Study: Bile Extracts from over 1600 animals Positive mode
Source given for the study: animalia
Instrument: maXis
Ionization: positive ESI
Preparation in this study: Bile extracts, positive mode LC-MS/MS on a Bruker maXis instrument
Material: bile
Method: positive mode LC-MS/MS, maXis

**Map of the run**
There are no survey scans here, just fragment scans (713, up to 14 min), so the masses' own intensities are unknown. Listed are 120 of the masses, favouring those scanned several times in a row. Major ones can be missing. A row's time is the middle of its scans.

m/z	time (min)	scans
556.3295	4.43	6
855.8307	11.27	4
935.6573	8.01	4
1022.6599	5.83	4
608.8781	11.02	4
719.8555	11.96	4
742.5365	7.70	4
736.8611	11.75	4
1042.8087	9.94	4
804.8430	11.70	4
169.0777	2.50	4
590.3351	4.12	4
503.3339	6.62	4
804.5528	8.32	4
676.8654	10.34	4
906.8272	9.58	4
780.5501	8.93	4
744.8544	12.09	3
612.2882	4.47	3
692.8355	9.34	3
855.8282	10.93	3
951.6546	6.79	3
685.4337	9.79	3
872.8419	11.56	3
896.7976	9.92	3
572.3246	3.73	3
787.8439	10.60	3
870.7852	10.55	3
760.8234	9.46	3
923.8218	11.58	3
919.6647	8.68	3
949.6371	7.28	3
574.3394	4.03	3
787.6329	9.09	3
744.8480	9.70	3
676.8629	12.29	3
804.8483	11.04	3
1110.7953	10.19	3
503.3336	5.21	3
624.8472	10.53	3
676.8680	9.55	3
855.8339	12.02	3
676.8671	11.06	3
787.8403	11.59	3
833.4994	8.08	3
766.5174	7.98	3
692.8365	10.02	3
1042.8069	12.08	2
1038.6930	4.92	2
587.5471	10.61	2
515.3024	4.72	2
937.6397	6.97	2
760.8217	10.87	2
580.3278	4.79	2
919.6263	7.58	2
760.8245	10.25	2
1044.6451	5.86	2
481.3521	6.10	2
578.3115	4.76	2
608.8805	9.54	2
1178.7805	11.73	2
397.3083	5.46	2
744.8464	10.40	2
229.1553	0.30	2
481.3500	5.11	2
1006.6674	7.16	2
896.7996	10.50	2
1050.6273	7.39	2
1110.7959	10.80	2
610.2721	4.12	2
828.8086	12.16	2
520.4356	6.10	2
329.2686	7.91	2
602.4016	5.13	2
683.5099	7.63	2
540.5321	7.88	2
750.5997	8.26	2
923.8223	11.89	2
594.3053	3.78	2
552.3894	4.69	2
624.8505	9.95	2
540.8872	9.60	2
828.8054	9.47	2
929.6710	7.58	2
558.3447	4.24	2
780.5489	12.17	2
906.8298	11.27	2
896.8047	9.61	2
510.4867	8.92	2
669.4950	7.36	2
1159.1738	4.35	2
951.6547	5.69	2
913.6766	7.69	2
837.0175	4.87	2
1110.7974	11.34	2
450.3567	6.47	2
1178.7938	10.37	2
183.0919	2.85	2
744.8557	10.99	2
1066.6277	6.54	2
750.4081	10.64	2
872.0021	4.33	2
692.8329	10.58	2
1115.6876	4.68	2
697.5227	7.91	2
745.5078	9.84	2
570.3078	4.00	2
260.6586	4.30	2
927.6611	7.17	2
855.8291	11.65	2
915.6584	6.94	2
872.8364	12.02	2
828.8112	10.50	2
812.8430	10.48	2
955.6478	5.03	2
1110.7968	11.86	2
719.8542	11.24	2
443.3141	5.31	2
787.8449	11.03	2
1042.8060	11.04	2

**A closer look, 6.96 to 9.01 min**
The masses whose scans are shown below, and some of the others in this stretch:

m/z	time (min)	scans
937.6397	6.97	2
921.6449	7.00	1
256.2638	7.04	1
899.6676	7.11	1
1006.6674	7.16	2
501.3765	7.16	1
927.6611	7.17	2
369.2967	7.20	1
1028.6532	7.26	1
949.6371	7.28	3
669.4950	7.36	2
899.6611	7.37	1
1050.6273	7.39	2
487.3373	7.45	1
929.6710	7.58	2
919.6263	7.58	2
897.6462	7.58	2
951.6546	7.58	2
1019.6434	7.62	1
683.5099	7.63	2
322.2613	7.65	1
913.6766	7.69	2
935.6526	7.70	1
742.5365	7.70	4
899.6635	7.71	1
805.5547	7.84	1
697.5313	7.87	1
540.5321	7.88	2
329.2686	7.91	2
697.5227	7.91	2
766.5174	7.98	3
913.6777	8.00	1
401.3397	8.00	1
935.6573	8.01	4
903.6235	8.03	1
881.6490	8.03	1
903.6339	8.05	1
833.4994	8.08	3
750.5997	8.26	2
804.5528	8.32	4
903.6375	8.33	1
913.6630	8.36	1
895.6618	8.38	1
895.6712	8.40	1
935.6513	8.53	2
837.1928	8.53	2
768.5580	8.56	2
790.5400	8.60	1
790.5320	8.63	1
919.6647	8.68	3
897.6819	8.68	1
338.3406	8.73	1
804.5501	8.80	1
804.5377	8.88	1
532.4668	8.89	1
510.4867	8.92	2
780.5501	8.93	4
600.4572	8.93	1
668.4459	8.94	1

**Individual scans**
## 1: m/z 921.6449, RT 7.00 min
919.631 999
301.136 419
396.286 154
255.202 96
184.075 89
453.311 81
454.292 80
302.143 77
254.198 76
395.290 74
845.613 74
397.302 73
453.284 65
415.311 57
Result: Ion formula probably C56H89O10+. This ion alone may not settle the call.

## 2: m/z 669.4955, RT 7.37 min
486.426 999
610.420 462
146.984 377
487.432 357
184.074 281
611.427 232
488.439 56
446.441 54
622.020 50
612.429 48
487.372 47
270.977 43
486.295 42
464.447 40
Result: C35H71N2NaO6P+; most likely C35H71N2O6P as [M+Na]+. No structure assigned. Confidence 0.95.
Assigned peaks: 146.984: C4H4O4P+ | 486.295: C23H46NNaO6P+ | 610.420: C32H62NNaO6P+ (loss of C3H9N)

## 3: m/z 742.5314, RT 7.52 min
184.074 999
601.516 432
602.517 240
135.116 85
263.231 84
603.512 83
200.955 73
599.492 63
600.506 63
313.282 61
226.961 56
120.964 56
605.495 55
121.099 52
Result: Ion formula probably C41H77NO8P+. Confidence 0.83. Class: Glycerophospholipids.
Assigned peaks: 135.116: C10H15+ | 600.506: C35H71NO4P+ | 601.516: C39H69O4+ | 603.512: C35H72O5P+

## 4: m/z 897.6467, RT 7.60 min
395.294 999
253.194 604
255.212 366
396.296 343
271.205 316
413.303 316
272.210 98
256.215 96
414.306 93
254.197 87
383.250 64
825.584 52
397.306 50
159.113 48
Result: Ion formula probably C54H89O10+. Confidence 0.61. Class: Steroids and steroid derivatives.
Assigned peaks: 253.194: C19H25+ | 255.212: C19H27+ | 271.205: C19H27O+ | 395.294: C27H39O2+ | 397.306: C27H41O2+ | 413.303: C27H41O3+ | 825.584: C50H81O9+ (loss of C4H8O)
Ranked candidates for C27H44O5 [2M+H]+: 8% CC1CCC(C(C)C2CCC3C4C(O)CC5CC(O)CCC5(C)C4CC(O)C23C)OC1=O | 7% CC(=CCCC(C)C1CCC2C3C(O)CC4CC(O)CCC4(C)C3CC(O)C12C)C(=O)O | 85% other

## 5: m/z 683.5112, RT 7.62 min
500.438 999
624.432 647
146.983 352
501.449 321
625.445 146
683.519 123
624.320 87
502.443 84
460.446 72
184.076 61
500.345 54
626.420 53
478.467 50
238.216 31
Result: C36H73N2NaO6P+; most likely C36H73N2O6P as [M+Na]+. No structure assigned. Confidence 0.95.
Assigned peaks: 184.076: C12H10NO+ | 460.446: C29H59NNaO+ | 624.432: C33H64NNaO6P+ (loss of C3H9N)

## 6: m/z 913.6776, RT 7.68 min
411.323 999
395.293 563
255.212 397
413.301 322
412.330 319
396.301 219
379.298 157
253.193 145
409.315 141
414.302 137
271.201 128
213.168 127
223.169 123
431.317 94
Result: C50H97N4O6S2+; most likely C25H48N2O3S as [2M+H]+. No structure assigned. This ion alone may not settle the call. Confidence 0.76.
Assigned peaks: 213.168: C13H25S+ | 223.169: C14H23O2+ | 271.201: C14H27N2O3+

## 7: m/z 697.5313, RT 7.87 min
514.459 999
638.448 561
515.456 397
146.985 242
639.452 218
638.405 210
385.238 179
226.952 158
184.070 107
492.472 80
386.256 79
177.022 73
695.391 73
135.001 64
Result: Lipid SM 32:1;O2 (C37H75N2O6P, [M+Na]+); chains and positions are not fixed. Confidence 0.90.
Assigned peaks: 146.985: C4H4O4P+ | 638.448: C34H66NNaO6P+ (loss of C3H9N)

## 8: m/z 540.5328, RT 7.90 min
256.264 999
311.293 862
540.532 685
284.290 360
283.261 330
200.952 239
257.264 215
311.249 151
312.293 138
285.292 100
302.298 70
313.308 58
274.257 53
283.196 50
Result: Ion formula probably C34H70NO3+. A better scan would help confirm this. Confidence 0.76.
Assigned peaks: 256.264: C16H34NO+ | 283.261: C18H35O2+ | 311.293: C20H39O2+ | 313.308: C20H41O2+ | 540.532: precursor

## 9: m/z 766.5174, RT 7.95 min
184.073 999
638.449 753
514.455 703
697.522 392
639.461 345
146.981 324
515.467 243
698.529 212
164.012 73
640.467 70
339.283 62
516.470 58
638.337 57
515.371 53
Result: Ion formula probably C39H77NO11P+. This ion alone may not settle the call. Confidence 0.50.
Assigned peaks: 184.073: C5H15NO4P+ | 515.371: C25H56O8P+ | 515.467: C31H63O5+

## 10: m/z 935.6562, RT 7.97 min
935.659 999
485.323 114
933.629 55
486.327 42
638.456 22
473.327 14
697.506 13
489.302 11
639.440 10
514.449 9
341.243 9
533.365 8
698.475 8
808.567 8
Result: C50H96N4NaO6S2+; most likely C25H48N2O3S as [2M+Na]+. No structure assigned. Confidence 0.82. Class: Carboxylic acids and derivatives. This ion alone may not settle the call.

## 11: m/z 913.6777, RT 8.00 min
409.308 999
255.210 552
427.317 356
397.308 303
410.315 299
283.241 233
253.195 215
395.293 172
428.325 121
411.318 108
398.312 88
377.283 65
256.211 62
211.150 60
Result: Elutes with scan 10, and together they fit one molecule, C25H48N2O3S, as [2M+Na]+ there and [2M+H]+ here. That would make the ion C50H97N4O6S2+.
Assigned peaks: 253.195: C19H25+ | 255.210: C19H27+ | 283.241: C21H31+ | 410.315: C26H40N3O+ | 428.325: C26H42N3O2+

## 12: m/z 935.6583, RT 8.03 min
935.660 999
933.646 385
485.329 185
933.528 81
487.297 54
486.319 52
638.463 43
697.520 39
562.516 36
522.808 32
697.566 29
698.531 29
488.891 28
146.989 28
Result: Ion formula probably C50H96N4NaO6S2+. This ion alone may not settle the call.

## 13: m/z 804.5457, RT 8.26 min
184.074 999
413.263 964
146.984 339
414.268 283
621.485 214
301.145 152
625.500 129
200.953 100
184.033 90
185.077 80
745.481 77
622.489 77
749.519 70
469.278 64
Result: Likely the lipid PC 38:7 (C46H78NO8P, [M+H]+). A better scan would help confirm this. Confidence 0.78.
Assigned peaks: 146.984: C4H4O4P+ | 301.145: C18H21O4+ | 745.481: C43H70O8P+ (loss of C3H9N)

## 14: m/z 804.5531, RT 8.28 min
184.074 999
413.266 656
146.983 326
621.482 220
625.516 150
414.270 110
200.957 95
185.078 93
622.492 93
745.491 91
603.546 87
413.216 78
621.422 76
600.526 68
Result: Likely the lipid PC 38:7 (C46H78NO8P, [M+H]+). A better scan would help confirm this. Confidence 0.77.
Assigned peaks: 146.983: C4H4O4P+

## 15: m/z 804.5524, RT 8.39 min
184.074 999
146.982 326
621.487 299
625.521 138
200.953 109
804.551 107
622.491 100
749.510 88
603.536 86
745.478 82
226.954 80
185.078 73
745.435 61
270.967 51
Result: C46H79NO8P+; most likely C46H78NO8P as [M+H]+. No structure assigned. Confidence 0.87.
Assigned peaks: 603.536: C39H71O4+ | 745.478: C43H70O8P+ (loss of C3H9N) | 749.510: C43H74O8P+ (loss of C3H5N) | 804.551: precursor

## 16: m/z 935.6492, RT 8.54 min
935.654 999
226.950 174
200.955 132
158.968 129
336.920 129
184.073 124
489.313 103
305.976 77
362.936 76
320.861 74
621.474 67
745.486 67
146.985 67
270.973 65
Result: Ion formula probably C52H92N2O10P+. Confidence 0.58.
Assigned peaks: 146.985: C4H4O4P+ | 158.968: CH4O7P+ | 184.073: C5H15NO4P+ | 935.654: precursor

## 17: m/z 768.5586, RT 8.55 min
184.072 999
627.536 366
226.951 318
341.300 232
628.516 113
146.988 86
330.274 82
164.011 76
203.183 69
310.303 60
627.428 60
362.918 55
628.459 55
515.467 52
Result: Ion formula probably C43H79NO8P+. Confidence 0.58. Class: Glycerophospholipids.
Assigned peaks: 164.011: C4H7NO4P+ | 184.072: C5H15NO4P+ | 515.467: C31H63O5+ | 627.536: C41H71O4+

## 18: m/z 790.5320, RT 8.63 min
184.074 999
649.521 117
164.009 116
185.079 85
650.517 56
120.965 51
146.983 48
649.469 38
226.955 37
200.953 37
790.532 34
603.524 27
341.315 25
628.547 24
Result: Ion formula probably C45H77NO8P+.
Assigned peaks: 146.983: C4H4O4P+ | 164.009: C4H7NO4P+ | 649.521: C43H69O4+ | 790.532: precursor

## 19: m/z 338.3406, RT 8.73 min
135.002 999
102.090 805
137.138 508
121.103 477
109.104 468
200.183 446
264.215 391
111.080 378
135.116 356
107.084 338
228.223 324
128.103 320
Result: Ion formula C22H44NO+; adduct and structure open. A better scan would help confirm this. Much of the strong signal is not assigned to this ion.

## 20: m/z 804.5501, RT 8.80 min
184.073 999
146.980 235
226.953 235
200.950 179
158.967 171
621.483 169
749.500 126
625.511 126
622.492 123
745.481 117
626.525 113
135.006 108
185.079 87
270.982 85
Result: C46H79NO8P+; most likely C46H78NO8P as [M+H]+. No structure assigned. Confidence 0.88. Class: Glycerophospholipids.
Assigned peaks: 158.967: CH4O7P+ | 184.073: C5H15NO4P+ | 745.481: C43H70O8P+ (loss of C3H9N)

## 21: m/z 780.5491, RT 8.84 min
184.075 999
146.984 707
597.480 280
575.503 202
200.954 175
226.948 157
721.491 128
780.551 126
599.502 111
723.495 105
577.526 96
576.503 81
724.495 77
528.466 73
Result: C44H79NO8P+; most likely C44H78NO8P as [M+H]+. No structure assigned. A better scan would help confirm this. Confidence 0.79.
Assigned peaks: 146.984: C4H4O4P+ | 184.075: C12H10NO+ | 575.503: C37H67O4+ | 577.526: C34H74O4P+ | 599.502: C39H67O4+ | 723.495: C41H72O8P+ (loss of C3H7N) | 724.495: C40H71NO8P+ (loss of C4H8) | 780.551: precursor

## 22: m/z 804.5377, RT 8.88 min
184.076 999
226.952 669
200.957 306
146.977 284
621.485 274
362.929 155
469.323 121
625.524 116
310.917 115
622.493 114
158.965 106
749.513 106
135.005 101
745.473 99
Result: Ion formula probably C42H79NO11P+. Confidence 0.57.
Assigned peaks: 184.076: C12H10NO+

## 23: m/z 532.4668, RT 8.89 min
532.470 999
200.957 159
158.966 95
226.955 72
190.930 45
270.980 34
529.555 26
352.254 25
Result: Ion formula C32H63NNaO3+; adduct and structure open. This ion alone may not settle the call.

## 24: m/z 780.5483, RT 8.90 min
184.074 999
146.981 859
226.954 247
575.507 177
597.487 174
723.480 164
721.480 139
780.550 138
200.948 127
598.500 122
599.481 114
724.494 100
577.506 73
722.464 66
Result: C44H79NO8P+; most likely C44H78NO8P as [M+H]+. No structure assigned. Confidence 0.80. Class: Glycerophospholipids.
Assigned peaks: 575.507: C37H67O4+ | 721.480: C41H70O8P+ (loss of C3H9N) | 724.494: C40H71NO8P+ (loss of C4H8) | 780.550: precursor

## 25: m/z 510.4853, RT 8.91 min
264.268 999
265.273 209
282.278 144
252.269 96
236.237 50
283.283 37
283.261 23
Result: Fragments are those of a ceramide. Mass fits Cer 18:1;O2/14:0, C32H63NO3, as [M+H]+.
Assigned peaks: 236.237: C16H30N+ | 252.269: C17H34N+ | 264.268: C18H34N+ | 282.278: C18H36NO+

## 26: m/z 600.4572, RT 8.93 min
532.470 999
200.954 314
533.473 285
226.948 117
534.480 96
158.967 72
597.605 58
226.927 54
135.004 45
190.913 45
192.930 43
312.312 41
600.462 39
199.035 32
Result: Ion formula probably C35H63NNaO5+. This ion alone may not settle the call. Confidence 0.51.
Assigned peaks: 135.004: C5H4NaO3+ | 600.462: precursor

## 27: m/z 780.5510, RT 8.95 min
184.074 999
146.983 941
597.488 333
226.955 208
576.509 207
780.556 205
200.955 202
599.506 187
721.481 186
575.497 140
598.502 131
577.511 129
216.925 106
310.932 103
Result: Likely the lipid PC 36:5 (C44H78NO8P, [M+H]+). Confidence 0.74.
Assigned peaks: 146.983: C4H4O4P+ | 599.506: C39H67O4+ | 721.481: C41H70O8P+ (loss of C3H9N) | 780.556: precursor

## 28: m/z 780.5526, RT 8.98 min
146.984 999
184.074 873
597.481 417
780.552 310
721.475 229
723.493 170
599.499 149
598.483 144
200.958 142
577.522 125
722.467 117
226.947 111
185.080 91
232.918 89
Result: Likely the lipid PC 36:5 (C44H78NO8P, [M+H]+). Confidence 0.74.
Assigned peaks: 146.984: C4H4O4P+ | 577.522: C37H69O4+ | 721.475: C41H70O8P+ (loss of C3H9N) | 722.467: C40H69NO8P+ (loss of C4H10) | 723.493: C41H72O8P+ (loss of C3H7N) | 780.552: precursor

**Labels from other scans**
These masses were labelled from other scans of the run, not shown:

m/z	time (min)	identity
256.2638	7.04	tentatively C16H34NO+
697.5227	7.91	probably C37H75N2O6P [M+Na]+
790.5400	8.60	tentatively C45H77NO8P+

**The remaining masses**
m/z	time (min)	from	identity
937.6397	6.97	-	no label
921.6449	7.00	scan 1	tentatively C56H89O10+
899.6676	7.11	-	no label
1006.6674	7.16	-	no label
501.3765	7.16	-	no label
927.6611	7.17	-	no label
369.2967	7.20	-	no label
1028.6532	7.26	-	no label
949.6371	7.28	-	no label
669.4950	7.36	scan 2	probably C35H71N2O6P [M+Na]+
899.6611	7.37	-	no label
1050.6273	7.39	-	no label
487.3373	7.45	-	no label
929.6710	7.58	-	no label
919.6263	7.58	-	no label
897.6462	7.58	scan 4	tentatively C54H89O10+
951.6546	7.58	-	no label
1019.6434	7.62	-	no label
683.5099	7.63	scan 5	probably C36H73N2O6P [M+Na]+
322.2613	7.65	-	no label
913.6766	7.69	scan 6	probably C25H48N2O3S [2M+H]+
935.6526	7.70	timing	probably [2M+Na]+ of the molecule that gives 913.6766 (C25H48N2O3S)
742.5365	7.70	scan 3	tentatively C41H77NO8P+
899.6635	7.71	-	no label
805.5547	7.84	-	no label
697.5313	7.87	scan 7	SM 32:1;O2, C37H75N2O6P [M+Na]+
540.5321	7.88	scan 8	tentatively C34H70NO3+
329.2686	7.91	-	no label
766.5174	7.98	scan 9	tentatively C39H77NO11P+
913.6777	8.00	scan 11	probably C25H48N2O3S [2M+H]+
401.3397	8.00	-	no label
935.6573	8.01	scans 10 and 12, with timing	probably [2M+Na]+ of the molecule that gives 913.6777 (C25H48N2O3S)
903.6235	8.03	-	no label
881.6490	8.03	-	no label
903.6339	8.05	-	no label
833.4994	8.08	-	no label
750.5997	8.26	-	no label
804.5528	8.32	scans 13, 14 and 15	likely PC 38:7, C46H78NO8P [M+H]+
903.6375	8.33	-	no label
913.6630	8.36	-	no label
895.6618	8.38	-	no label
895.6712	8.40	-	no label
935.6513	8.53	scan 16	tentatively C52H92N2O10P+
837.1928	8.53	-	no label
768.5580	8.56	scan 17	tentatively C43H79NO8P+
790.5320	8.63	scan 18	tentatively C45H77NO8P+
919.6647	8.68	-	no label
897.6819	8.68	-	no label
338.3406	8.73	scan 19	probably C22H44NO+ (the spectrum may be mixed)
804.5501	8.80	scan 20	probably C46H78NO8P [M+H]+
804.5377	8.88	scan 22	tentatively C42H79NO11P+
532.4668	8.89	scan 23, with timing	probably [M+Na]+ of the molecule that gives 510.4867 (Cer 18:1;O2/14:0)
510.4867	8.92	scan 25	Cer 18:1;O2/14:0, C32H63NO3 [M+H]+
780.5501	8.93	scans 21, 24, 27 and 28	likely PC 36:5, C44H78NO8P [M+H]+
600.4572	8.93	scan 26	tentatively C35H63NNaO5+
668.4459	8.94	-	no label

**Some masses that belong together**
- At 7.69 min, 2 masses probably come from one molecule, C25H48N2O3S: 913.6766 [2M+H]+ and 935.6526 [2M+Na]+.
- At 8.00 min, 2 masses probably come from one molecule, C25H48N2O3S: 913.6777 [2M+H]+ and 935.6573 [2M+Na]+.
- At 8.92 min, 2 masses probably come from one molecule, Cer 18:1;O2/14:0 (C32H63NO3): 510.4867 [M+H]+ and 532.4668 [M+Na]+.